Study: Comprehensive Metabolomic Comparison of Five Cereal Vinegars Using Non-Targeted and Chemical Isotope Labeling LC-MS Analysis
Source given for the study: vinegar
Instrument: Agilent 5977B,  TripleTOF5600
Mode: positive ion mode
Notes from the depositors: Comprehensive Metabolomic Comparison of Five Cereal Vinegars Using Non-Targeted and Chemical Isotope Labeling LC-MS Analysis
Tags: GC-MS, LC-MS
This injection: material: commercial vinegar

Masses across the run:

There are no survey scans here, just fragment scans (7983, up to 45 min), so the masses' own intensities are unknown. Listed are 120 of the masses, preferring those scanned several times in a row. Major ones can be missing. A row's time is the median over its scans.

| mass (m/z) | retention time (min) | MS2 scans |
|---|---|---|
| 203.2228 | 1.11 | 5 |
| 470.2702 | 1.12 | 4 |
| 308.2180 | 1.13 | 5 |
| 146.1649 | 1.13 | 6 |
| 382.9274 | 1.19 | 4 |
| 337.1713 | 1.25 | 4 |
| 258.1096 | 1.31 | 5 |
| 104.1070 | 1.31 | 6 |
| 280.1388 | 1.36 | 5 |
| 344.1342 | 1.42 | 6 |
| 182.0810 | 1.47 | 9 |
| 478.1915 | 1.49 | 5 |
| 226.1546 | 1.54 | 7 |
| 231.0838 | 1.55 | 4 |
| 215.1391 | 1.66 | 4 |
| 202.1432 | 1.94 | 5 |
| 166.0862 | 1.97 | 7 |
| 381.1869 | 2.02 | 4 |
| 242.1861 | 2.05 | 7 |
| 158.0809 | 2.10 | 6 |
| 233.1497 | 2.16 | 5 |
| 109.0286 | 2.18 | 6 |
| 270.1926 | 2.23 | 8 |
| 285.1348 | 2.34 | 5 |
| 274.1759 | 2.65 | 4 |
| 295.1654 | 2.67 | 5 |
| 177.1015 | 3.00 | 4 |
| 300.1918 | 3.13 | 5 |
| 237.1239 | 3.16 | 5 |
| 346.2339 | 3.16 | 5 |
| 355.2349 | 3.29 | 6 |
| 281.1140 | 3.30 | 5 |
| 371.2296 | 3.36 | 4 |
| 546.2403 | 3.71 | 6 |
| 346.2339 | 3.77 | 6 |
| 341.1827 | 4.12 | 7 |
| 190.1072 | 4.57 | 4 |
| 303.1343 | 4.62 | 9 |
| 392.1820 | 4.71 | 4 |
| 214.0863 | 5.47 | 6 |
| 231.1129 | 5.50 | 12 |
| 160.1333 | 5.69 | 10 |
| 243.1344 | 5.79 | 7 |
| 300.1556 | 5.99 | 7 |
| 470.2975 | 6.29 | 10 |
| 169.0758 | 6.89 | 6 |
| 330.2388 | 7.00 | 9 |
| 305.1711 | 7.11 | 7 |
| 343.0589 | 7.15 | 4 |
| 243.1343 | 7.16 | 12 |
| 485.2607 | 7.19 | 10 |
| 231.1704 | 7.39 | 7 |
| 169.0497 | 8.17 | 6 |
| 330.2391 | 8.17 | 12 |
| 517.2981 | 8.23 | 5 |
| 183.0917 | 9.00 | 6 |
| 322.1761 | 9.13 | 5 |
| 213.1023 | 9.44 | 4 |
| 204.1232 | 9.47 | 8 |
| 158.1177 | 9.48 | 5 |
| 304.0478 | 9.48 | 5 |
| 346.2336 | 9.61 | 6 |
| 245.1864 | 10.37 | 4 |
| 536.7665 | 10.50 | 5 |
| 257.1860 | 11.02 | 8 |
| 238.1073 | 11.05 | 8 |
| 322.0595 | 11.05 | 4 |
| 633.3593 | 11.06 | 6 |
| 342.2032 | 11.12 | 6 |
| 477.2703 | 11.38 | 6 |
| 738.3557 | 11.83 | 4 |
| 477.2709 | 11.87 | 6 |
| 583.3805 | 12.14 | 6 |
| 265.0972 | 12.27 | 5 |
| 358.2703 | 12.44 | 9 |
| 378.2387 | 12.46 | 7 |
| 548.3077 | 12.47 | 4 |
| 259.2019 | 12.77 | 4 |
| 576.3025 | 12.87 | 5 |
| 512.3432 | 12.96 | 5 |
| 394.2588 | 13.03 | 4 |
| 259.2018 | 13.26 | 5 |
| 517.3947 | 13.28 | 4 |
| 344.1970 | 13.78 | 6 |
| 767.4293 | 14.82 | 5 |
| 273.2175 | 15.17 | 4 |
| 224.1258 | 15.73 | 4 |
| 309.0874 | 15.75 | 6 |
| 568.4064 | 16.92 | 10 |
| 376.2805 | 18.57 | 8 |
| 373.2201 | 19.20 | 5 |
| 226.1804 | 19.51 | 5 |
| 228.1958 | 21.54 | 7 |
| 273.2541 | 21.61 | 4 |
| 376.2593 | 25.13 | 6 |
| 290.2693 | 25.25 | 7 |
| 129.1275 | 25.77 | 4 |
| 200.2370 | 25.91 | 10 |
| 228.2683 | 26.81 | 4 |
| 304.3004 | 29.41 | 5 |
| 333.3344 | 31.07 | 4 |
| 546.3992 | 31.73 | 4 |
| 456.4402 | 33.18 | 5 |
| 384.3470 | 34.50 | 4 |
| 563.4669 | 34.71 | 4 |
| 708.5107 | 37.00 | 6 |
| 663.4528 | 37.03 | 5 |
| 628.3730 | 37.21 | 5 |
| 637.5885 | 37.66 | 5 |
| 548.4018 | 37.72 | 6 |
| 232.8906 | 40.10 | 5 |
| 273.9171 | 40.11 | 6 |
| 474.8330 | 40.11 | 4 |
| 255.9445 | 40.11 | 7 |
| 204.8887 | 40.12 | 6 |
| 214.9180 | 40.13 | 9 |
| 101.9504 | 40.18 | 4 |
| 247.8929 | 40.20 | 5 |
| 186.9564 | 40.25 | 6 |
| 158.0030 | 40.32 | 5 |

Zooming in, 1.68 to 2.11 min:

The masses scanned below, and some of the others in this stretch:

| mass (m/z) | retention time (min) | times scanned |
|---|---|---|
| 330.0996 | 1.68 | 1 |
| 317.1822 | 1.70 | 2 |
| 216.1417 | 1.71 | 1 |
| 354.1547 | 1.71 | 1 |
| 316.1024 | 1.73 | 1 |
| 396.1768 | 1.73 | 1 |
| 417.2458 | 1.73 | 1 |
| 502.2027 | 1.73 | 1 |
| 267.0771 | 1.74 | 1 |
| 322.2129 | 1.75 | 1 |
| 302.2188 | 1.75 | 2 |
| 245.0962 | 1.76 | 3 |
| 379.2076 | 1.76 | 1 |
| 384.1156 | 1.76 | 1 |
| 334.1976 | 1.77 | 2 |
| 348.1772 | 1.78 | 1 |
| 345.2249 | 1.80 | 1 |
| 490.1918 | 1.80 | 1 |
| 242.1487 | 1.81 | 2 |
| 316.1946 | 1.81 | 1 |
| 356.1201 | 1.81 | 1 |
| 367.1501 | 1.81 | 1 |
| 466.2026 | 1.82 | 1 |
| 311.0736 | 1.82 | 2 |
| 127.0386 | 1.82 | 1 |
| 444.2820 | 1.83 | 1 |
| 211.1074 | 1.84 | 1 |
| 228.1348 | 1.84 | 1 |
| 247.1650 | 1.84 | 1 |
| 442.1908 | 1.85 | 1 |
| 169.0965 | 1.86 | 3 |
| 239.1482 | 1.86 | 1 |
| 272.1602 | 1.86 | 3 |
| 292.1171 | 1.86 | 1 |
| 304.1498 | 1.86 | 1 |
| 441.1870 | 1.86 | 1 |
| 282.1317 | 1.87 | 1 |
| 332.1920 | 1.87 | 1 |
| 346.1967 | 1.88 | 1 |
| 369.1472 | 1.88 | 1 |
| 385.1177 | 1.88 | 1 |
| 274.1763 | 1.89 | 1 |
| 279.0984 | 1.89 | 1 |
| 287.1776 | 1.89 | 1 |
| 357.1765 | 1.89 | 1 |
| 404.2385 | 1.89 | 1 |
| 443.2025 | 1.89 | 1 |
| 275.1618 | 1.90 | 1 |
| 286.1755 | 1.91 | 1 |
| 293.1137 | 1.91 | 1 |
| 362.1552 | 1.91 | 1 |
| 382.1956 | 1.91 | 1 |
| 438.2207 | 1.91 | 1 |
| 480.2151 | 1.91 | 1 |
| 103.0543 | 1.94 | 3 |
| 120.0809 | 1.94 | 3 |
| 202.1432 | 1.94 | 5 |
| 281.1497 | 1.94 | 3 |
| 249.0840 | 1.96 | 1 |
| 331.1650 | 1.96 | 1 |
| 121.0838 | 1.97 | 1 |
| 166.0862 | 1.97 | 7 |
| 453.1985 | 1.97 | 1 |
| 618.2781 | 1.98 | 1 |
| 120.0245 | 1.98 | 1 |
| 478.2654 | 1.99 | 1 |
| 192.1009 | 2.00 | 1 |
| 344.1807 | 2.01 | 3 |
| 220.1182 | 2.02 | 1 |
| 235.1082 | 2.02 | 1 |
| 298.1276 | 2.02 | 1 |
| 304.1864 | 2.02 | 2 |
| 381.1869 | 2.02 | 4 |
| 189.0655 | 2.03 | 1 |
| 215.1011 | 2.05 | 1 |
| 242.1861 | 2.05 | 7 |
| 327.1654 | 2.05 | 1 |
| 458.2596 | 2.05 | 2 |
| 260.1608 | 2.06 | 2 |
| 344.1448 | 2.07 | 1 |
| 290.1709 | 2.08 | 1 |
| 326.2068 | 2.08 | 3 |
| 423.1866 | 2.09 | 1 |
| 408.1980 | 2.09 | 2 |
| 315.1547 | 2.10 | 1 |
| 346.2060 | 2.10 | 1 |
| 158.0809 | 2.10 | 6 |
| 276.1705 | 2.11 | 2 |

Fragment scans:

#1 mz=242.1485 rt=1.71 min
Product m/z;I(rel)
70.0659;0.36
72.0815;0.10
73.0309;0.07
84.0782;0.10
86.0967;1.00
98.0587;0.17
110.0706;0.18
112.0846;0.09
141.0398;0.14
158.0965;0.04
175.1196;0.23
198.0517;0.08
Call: Small ions: 86.0967 C5H12N+, 72.0815 C4H10N+, 70.0659 C4H8N+. Tentative formulas, best first: C11H20N3O3+, score 0.14.

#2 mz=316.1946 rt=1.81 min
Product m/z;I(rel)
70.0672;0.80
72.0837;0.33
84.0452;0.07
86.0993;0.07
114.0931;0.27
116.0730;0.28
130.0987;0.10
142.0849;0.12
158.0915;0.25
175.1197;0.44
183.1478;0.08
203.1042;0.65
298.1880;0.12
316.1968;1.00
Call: Small ions: 84.0452 C4H6NO+.

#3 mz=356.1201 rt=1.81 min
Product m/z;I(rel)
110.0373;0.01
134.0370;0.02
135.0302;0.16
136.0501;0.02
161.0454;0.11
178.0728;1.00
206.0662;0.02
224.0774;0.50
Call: C13H18N5O7+; most likely C13H17N5O7 as [M+H]+. No structure assigned. A better scan would help confirm this. Confidence 0.90.
Peak assignments:
- 178.0728 = C7H8N5O+
Ranked candidates for C13H17N5O7 [M+H]+:
- CC(Nc1nc(O)c2ncn(C3OC(CO)C(O)C3O)c2n1)C(=O)O 33%
- CC(C(=O)O)C12N=CN(C3OC(CO)C(O)C3O)C1=NC(=N)NC2=O 3%
- not listed 64%

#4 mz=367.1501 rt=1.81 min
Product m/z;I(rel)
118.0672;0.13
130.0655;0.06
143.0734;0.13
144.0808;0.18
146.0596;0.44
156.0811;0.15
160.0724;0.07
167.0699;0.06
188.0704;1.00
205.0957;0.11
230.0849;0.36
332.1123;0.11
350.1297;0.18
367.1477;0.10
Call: C17H23N2O7+; most likely C17H22N2O7 as [M+H]+. No structure assigned. Confidence 0.94.
Peak assignments:
- 367.1477 = C17H23N2O7+ (precursor)
- 332.1123 = C17H18NO6+ loss of H2O + NH3
- 230.0849 = C16H10N2+•
- 188.0704 = C11H10NO2+
- 167.0699 = C9H11O3+
- 156.0811 = C11H10N+
- 146.0596 = C9H8NO+
- 144.0808 = C10H10N+
- 143.0734 = C10H9N+•
- 130.0655 = C9H8N+
Ranked candidates for C17H22N2O7 [M+H]+:
- Tryptophan 2-C-mannoside, NC(Cc1c(C2OC(CO)C(O)C(O)C2O)[nH]c2ccccc12)C(=O)O 29%
- 1-beta-D-Glucopyranosyl-L-tryptophan, NC(Cc1cn(C2OC(CO)C(O)C(O)C2O)c2ccccc12)C(=O)O 9%
- NC(Cc1c[nH]c2ccccc12)C(=O)OC1C(O)OC(CO)C(O)C1O 4%
- not listed 58%

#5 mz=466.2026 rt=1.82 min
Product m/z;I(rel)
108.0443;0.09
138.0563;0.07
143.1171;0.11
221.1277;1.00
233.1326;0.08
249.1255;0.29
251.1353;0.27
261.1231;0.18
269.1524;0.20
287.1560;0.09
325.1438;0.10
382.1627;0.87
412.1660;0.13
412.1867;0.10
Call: Ion formula probably C18H32N3O11+. Confidence 0.52.
Peak assignments:
- 382.1627 = C17H24N3O7+
- 269.1524 = C16H19N3O+•
- 249.1255 = C13H17N2O3+
- 221.1277 = C12H17N2O2+
- 143.1171 = C7H15N2O+
- 138.0563 = C7H8NO2+
- 108.0443 = C6H6NO+

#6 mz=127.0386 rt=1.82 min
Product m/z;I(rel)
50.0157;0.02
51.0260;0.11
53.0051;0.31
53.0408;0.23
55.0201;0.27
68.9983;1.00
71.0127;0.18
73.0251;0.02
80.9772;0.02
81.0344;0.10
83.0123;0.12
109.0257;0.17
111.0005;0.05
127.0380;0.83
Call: The ion is C6H7O3+. Confidence 0.99.
Peak assignments:
- 127.0380 = C6H7O3+ (precursor)
- 83.0123 = C4H3O2+ loss of C2H4O
- 81.0344 = C5H5O+ loss of CH2O2
- 71.0127 = C3H3O2+ loss of C3H4O
- 68.9983 = C3HO2+ loss of C3H6O

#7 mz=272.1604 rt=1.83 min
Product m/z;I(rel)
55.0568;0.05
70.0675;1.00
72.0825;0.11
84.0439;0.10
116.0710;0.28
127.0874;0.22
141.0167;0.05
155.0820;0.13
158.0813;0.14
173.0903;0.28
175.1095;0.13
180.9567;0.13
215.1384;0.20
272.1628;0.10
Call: Ion formula probably C12H22N3O4+. This ion alone may not settle the call. Some main peaks are unassigned, so the spectrum may be mixed.

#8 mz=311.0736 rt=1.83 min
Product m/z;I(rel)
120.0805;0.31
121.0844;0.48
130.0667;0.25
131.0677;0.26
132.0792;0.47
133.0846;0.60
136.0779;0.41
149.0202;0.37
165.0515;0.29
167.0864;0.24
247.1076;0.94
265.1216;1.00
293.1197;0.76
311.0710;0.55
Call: Precursor loses C6H10O5 to 149.0202. Small ions: 120.0805 C8H10N+.

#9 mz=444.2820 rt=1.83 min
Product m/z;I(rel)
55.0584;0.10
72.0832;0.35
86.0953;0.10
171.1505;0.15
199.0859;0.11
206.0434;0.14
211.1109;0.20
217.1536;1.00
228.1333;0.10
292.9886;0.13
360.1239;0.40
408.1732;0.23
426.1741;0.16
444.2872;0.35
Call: Ion formula probably C20H38N5O6+. Confidence 0.60.
Peak assignments:
- 444.2872 = C20H38N5O6+ (precursor)
- 228.1333 = C10H18N3O3+
- 206.0434 = C8H6N4O3+•
- 171.1505 = C9H19N2O+

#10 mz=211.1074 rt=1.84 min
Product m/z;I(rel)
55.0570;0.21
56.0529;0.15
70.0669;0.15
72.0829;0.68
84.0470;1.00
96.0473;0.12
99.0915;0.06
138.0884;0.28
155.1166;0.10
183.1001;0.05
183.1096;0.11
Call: The ion is C10H15N2O3+. This ion alone may not settle the call. Some main peaks are unassigned, so the spectrum may be mixed.

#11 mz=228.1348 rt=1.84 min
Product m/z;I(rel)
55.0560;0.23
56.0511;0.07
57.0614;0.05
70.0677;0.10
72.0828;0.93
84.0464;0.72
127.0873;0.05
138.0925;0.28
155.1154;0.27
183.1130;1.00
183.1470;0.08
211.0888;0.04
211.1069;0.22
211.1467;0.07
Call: The ion is C10H18N3O3+. A better scan would help confirm this. Some main peaks are unassigned, so the spectrum may be mixed.

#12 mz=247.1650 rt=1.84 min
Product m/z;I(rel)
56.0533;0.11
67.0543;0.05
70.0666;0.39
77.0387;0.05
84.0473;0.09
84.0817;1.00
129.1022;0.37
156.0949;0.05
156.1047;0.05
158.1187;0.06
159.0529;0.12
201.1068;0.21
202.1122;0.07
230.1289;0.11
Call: C11H23N2O4+; most likely C11H22N2O4 as [M+H]+. No structure assigned. Confidence 0.86. Class: Carboxylic acids and derivatives.
Peak assignments:
- 158.1187 = C8H16NO2+ loss of C3H7NO2
- 129.1022 = C6H13N2O+
- 84.0817 = C5H10N+
- 77.0387 = C6H5+
- 67.0543 = C5H7+
Ranked candidates for C11H22N2O4 [M+H]+:
- H-Lys(Boc)-OH, CC(C)(C)OC(=O)NCCCCC(N)C(=O)O 14%
- Boc-Lys-OH, CC(C)(C)OC(=O)NC(CCCCN)C(=O)O 7%
- not listed 79%

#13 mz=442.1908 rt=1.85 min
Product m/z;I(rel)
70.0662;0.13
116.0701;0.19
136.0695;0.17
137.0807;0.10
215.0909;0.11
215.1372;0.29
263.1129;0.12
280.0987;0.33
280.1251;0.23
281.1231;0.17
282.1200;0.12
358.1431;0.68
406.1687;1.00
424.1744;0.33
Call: Ion formula probably C20H29N2O9+. The selected precursor is its M+1 isotope peak.

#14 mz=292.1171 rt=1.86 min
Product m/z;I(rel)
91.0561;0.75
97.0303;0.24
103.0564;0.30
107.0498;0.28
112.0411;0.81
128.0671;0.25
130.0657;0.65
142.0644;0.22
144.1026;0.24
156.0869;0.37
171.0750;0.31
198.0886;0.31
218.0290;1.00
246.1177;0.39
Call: Ion formula probably C15H18NO5+. Some main peaks are unassigned, so the spectrum may be mixed.

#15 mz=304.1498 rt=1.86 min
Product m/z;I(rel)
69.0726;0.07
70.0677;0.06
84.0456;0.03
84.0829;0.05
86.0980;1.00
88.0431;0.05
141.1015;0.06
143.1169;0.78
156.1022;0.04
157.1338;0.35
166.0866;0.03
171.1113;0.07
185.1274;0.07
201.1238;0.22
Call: The ion is C12H22N3O6+. A better scan would help confirm this.

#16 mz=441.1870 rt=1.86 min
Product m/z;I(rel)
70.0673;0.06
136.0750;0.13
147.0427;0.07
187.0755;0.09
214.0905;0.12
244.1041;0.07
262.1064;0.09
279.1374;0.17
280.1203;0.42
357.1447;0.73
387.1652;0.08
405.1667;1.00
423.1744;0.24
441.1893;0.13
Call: C20H29N2O9+; most likely C20H28N2O9 as [M+H]+. No structure assigned. Confidence 0.79.
Peak assignments:
- 441.1893 = C20H29N2O9+ (precursor)
- 423.1744 = C20H27N2O8+ loss of H2O
- 405.1667 = C20H25N2O7+ loss of 2 H2O
- 387.1652 = C18H27O9+ loss of C2H2N2
- 357.1447 = C19H21N2O5+
- 280.1203 = C14H18NO5+
- 279.1374 = C19H19O2+
- 262.1064 = C14H16NO4+
- 244.1041 = C7H18NO8+
- 187.0755 = C12H11O2+
- 136.0750 = C8H10NO+
Ranked candidates for C20H28N2O9 [M+H]+:
- O=C(CNC(Cc1ccc(O)cc1)C(=O)N1CCCC1C(=O)O)C(O)C(O)C(O)CO (in silico) 9%
- O=C(O)C1CCCN1C(=O)C(Cc1ccc(O)cc1)NCC1(O)OC(CO)C(O)C1O (in silico) 5%
- not listed 86%

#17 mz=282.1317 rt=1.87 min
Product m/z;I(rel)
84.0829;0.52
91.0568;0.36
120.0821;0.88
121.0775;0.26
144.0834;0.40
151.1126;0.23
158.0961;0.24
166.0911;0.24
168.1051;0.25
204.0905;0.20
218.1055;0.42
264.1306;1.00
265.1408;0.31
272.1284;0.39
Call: Small ions: 151.1126 C10H15O+, 120.0821 C8H10N+.

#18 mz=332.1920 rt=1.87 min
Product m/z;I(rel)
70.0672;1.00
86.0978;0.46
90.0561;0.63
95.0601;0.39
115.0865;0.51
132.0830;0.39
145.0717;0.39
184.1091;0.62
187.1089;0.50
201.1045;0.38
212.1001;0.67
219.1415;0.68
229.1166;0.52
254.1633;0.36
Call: Small ions: 115.0865 C5H11N2O+, 95.0601 C5H7N2+, 90.0561 C3H8NO2+.

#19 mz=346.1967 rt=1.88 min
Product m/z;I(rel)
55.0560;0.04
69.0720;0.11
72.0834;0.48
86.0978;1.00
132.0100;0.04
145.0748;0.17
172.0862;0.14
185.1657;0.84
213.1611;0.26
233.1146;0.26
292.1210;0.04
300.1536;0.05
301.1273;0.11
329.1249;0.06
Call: Tentatively Leu-Asp-Val, CC(C)CC(N)C(=O)NC(CC(=O)O)C(=O)NC(C(=O)O)C(C)C or a related isomer (C15H27N3O6, [M+H]+). Confidence 0.50. Class: Polypeptides.
Peak assignments:
- 233.1146 = C9H17N2O5+
- 213.1611 = C11H21N2O2+
- 185.1657 = C10H21N2O+
- 172.0862 = C10H10N3+
- 86.0978 = C5H12N+

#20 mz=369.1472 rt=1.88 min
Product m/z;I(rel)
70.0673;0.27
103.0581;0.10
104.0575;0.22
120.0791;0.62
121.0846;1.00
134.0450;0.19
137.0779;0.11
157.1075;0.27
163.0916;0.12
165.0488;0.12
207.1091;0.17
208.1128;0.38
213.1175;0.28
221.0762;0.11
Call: Ion formula probably C17H23N2O7+. The selected precursor is its M+2 isotope peak.

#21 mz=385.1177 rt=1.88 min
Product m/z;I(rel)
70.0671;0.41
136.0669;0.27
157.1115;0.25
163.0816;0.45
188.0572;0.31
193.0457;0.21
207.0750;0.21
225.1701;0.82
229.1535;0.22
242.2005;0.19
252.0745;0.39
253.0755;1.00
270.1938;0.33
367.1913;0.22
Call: Precursor loses C5H8O4 to 253.0755.

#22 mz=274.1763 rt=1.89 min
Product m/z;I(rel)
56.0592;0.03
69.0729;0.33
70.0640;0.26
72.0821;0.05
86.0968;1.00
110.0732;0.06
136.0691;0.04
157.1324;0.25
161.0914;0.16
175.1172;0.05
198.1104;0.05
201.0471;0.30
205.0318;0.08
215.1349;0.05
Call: Ion formula probably C12H24N3O4+. Confidence 0.64.
Peak assignments:
- 161.0914 = C6H13N2O3+
- 86.0968 = C5H12N+
- 72.0821 = C4H10N+
Ranked candidates for C12H23N3O4 [M+H]+:
- Ile-Ala-Ala, CCC(C)C(N)C(=O)NC(C)C(=O)NC(C)C(=O)O 26%
- Leu-Ala-Ala, CC(C)CC(N)C(=O)NC(C)C(=O)NC(C)C(=O)O 8%
- not listed 66%

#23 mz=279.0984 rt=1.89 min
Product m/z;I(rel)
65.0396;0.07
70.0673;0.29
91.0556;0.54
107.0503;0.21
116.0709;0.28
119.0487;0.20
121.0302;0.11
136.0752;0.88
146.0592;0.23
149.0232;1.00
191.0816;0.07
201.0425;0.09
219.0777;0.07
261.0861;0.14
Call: Likely metal adduct ion. Confidence 0.52.

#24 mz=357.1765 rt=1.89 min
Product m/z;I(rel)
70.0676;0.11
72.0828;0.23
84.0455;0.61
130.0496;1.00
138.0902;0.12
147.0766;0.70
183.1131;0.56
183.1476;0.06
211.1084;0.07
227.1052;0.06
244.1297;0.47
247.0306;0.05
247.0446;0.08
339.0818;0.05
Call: C15H25N4O6+; most likely C15H24N4O6 as [M+H]+. No structure assigned. Confidence 0.99.
Peak assignments:
- 244.1297 = C10H18N3O4+
- 211.1084 = C10H15N2O3+
- 183.1131 = C9H15N2O2+
- 147.0766 = C5H11N2O3+
- 138.0902 = C6H10N4+•
- 130.0496 = C5H8NO3+
- 84.0455 = C4H6NO+

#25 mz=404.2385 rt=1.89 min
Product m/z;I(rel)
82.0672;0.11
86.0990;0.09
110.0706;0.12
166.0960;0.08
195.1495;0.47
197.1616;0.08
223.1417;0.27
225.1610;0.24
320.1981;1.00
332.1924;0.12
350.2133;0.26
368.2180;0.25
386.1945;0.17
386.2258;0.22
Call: C18H34N3O7+; most likely C18H33N3O7 as [M+H]+. No structure assigned. Confidence 0.86. Class: Carboxylic acids and derivatives.
Peak assignments:
- 368.2180 = C18H30N3O5+ loss of 2 H2O
- 320.1981 = C17H26N3O3+
- 225.1610 = C12H21N2O2+
- 195.1495 = C11H19N2O+
- 110.0706 = C5H8N3+

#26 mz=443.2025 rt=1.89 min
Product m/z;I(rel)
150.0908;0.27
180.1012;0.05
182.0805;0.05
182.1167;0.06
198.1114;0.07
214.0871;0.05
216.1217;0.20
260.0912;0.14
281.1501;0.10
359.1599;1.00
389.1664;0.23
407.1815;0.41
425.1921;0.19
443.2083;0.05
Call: C20H31N2O9+; most likely C20H30N2O9 as [M+H]+. No structure assigned. Confidence 0.83. Class: Carboxylic acids and derivatives.
Peak assignments:
- 443.2083 = C20H31N2O9+ (precursor)
- 425.1921 = C20H29N2O8+ loss of H2O
- 407.1815 = C20H27N2O7+ loss of 2 H2O
- 389.1664 = C17H27NO9+•
- 359.1599 = C19H23N2O5+
- 281.1501 = C14H21N2O4+
- 260.0912 = C11H16O7+•
- 214.0871 = C13H12NO2+
- 198.1114 = C10H16NO3+
- 182.1167 = C10H16NO2+
- 182.0805 = C9H12NO3+
- 180.1012 = C10H14NO2+
- 150.0908 = C9H12NO+
Ranked candidates for C20H30N2O9 [M+H]+:
- CC(C)C(NCC1(O)OCC(O)C(O)C1O)C(=O)NC(Cc1ccc(O)cc1)C(=O)O 10%
- CC(C)C(NCC(=O)C(O)C(O)C(O)CO)C(=O)NC(Cc1ccc(O)cc1)C(=O)O (in silico) 6%
- not listed 84%

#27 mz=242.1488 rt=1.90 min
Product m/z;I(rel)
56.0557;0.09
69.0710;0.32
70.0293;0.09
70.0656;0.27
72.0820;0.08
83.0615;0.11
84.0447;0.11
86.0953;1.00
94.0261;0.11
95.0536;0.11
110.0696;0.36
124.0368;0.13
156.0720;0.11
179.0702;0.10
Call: Small ions: 84.0447 C4H6NO+, 72.0820 C4H10N+, 70.0656 C4H8N+, 70.0293 C3H4NO+, 69.0710 C5H9+.

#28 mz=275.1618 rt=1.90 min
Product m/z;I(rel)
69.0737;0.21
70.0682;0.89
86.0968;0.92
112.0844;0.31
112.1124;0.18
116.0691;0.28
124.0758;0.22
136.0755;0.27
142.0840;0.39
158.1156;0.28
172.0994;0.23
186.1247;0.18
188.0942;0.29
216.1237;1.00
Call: Small ions: 112.1124 C7H14N+, 86.0968 C5H12N+.

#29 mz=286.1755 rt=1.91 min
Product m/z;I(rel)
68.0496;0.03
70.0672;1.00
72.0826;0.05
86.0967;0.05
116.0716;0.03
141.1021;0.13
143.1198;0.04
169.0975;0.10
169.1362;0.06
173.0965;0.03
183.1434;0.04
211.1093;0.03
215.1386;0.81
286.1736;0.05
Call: The ion is C13H24N3O4+. A better scan would help confirm this. Some main peaks are unassigned, so the spectrum may be mixed.

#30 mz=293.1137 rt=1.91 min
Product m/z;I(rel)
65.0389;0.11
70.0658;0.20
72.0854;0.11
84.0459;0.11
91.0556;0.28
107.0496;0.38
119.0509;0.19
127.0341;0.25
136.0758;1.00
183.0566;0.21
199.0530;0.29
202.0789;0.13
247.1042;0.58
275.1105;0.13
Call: C14H17N2O5+; most likely C14H16N2O5 as [M+H]+. No structure assigned. Confidence 0.84. Class: Carboxylic acids and derivatives.
Peak assignments:
- 183.0566 = C11H7N2O+
- 136.0758 = C8H10NO+
- 107.0496 = C7H7O+
- 70.0658 = C4H8N+
- 65.0389 = C5H5+

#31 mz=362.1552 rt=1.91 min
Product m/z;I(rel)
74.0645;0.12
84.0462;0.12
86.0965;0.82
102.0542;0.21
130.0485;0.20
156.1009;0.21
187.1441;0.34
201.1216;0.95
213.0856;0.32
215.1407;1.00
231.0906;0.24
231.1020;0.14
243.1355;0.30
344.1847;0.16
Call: C14H24N3O8+; most likely C14H23N3O8 as [M+H]+. No structure assigned. A better scan would help confirm this. Confidence 0.89.
Peak assignments:
- 243.1355 = C11H19N2O4+
- 231.1020 = C12H13N3O2+•
- 231.0906 = C13H13NO3+•
- 215.1407 = C10H19N2O3+
- 187.1441 = C9H19N2O2+
- 102.0542 = C4H8NO2+
- 86.0965 = C5H12N+
Ranked candidates for C14H23N3O8 [M+H]+:
- Leu-Asp-Asp, CC(C)CC(N)C(=O)NC(CC(=O)O)C(=O)NC(CC(=O)O)C(=O)O 15%
- not listed 85%

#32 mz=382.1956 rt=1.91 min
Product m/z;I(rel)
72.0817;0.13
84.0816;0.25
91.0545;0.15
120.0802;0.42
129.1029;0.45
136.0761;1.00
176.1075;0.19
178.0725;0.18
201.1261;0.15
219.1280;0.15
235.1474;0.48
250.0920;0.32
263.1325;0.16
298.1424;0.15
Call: C16H29N3NaO6+; most likely C16H29N3O6 as [M+Na]+. No structure assigned. This ion alone may not settle the call. Confidence 0.76.
Peak assignments:
- 250.0920 = C10H15N2NaO4+•
- 201.1261 = C12H18NaO+
- 178.0725 = C6H12NO5+
- 176.1075 = C11H14NO+
- 136.0761 = C8H10NO+
- 129.1029 = C6H13N2O+
- 120.0802 = C8H10N+
- 91.0545 = C7H7+
- 84.0816 = C5H10N+
- 72.0817 = C4H10N+

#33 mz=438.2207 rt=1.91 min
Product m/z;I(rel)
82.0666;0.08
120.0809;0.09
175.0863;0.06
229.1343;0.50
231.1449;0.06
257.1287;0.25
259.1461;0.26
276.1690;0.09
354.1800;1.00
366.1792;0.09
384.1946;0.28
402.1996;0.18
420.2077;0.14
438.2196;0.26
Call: Precursor loses 2 H2O to 402.1996. Small ions: 120.0809 C8H10N+.

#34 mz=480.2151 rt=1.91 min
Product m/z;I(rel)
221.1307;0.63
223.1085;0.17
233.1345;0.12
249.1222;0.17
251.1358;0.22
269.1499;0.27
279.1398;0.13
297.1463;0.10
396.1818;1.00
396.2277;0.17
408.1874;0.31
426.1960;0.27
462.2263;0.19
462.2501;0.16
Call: No annotation.

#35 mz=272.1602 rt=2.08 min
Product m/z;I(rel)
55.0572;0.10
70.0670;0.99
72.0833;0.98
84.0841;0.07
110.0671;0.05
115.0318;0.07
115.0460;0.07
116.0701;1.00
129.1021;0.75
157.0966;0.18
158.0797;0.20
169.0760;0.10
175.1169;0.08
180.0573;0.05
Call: Ion formula probably C12H22N3O4+. A better scan would help confirm this.

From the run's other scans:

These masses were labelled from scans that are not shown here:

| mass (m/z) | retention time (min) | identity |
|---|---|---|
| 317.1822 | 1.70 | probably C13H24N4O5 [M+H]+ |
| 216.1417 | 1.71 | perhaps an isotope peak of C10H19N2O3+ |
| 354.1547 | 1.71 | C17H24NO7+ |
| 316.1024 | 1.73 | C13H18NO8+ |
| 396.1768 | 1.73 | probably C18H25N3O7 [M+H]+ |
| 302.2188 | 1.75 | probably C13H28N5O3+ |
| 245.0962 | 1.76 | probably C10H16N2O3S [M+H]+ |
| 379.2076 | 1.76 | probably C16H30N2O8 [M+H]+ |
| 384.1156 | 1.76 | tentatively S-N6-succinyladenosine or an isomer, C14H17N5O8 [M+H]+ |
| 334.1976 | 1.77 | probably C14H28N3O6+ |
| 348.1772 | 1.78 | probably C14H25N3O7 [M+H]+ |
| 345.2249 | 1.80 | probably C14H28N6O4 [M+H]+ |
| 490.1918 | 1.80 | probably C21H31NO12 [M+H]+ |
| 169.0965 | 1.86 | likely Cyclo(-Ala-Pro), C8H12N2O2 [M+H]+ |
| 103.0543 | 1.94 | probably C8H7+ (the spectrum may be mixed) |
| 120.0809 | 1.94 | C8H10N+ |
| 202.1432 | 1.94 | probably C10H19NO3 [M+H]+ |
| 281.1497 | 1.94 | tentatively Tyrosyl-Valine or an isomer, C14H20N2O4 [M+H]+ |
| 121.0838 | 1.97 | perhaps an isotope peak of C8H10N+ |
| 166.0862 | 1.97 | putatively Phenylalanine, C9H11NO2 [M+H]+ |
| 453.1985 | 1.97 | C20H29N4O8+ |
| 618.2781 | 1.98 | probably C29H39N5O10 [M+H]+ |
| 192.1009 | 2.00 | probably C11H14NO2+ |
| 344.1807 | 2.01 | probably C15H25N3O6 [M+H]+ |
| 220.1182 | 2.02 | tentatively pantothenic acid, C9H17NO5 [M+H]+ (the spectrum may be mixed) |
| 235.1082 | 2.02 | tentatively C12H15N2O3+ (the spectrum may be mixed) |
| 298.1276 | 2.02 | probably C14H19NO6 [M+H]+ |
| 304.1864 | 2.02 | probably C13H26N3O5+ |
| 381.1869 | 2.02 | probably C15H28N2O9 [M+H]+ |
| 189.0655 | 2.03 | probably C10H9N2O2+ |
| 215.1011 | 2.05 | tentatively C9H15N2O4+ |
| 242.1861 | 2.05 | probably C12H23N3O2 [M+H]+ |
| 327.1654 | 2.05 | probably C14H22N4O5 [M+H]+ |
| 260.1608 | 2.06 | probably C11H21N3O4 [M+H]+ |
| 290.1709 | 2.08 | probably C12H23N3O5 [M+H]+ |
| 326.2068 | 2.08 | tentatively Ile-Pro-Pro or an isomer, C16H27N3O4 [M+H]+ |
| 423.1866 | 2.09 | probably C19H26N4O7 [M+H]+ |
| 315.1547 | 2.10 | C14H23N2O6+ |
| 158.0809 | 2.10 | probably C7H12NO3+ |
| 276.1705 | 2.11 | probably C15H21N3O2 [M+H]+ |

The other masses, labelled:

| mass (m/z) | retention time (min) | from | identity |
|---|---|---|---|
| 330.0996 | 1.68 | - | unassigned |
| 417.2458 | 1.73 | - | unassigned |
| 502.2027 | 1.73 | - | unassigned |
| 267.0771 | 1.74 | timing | probably [M+Na]+ of the molecule that gives 245.0962 (C10H16N2O3S) |
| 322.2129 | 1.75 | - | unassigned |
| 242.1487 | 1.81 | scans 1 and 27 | unassigned |
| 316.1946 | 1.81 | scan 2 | unassigned |
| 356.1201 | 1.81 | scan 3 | probably C13H17N5O7 [M+H]+ |
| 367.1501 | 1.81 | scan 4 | probably C17H22N2O7 [M+H]+ |
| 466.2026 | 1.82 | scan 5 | tentatively C18H32N3O11+ |
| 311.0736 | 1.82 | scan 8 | unassigned |
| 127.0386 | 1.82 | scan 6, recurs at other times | C6H7O3+ (perhaps background, or a peak's tail) |
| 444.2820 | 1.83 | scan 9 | tentatively C20H38N5O6+ |
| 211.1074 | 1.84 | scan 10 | probably C10H15N2O3+ (the spectrum may be mixed) |
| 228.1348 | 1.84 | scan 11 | probably C10H18N3O3+ (the spectrum may be mixed) |
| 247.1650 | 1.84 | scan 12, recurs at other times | probably C11H22N2O4 [M+H]+ (perhaps background, or a peak's tail) |
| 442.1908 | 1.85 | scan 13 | perhaps an isotope peak of C20H29N2O9+ |
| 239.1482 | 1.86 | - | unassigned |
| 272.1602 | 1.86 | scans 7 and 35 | tentatively C12H22N3O4+ (the spectrum may be mixed) |
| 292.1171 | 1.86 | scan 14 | tentatively C15H18NO5+ (the spectrum may be mixed) |
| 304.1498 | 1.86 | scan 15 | probably C12H22N3O6+ |
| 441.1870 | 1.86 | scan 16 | probably C20H28N2O9 [M+H]+ |
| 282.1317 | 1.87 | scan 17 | unassigned |
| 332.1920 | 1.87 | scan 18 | unassigned |
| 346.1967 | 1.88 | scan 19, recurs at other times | tentatively Leu-Asp-Val or an isomer, C15H27N3O6 [M+H]+ (perhaps background, or a peak's tail) |
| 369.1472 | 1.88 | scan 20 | perhaps an isotope peak of C17H23N2O7+ |
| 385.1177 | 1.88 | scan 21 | unassigned |
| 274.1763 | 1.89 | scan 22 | tentatively C12H24N3O4+ |
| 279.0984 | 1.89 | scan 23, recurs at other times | probably a metal adduct ion (perhaps background, or a peak's tail) |
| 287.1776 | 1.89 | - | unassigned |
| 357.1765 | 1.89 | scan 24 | probably C15H24N4O6 [M+H]+ |
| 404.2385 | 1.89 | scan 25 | probably C18H33N3O7 [M+H]+ |
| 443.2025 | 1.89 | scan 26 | probably C20H30N2O9 [M+H]+ |
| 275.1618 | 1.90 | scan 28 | unassigned |
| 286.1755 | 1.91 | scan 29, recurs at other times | probably C13H24N3O4+ (the spectrum may be mixed) (perhaps background, or a peak's tail) |
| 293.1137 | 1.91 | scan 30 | probably C14H16N2O5 [M+H]+ |
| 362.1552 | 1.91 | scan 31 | probably C14H23N3O8 [M+H]+ |
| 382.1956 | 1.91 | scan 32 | probably C16H29N3O6 [M+Na]+ |
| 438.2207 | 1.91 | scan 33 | unassigned |
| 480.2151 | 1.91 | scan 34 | unassigned |
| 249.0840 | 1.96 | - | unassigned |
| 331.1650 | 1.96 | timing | probably [2M+H]+ of the molecule that gives 166.0862 (putatively Phenylalanine) |
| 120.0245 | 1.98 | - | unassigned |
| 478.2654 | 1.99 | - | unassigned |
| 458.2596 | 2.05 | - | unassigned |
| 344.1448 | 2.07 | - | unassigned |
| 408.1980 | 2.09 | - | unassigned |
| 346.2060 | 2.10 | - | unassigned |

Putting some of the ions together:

- At 1.76 min, 2 masses probably come from one molecule, C10H16N2O3S: 245.0962 [M+H]+ and 267.0771 [M+Na]+.
- At 1.97 min, 2 masses probably come from one molecule, putatively Phenylalanine (C9H11NO2): 166.0862 [M+H]+ and 331.1650 [2M+H]+.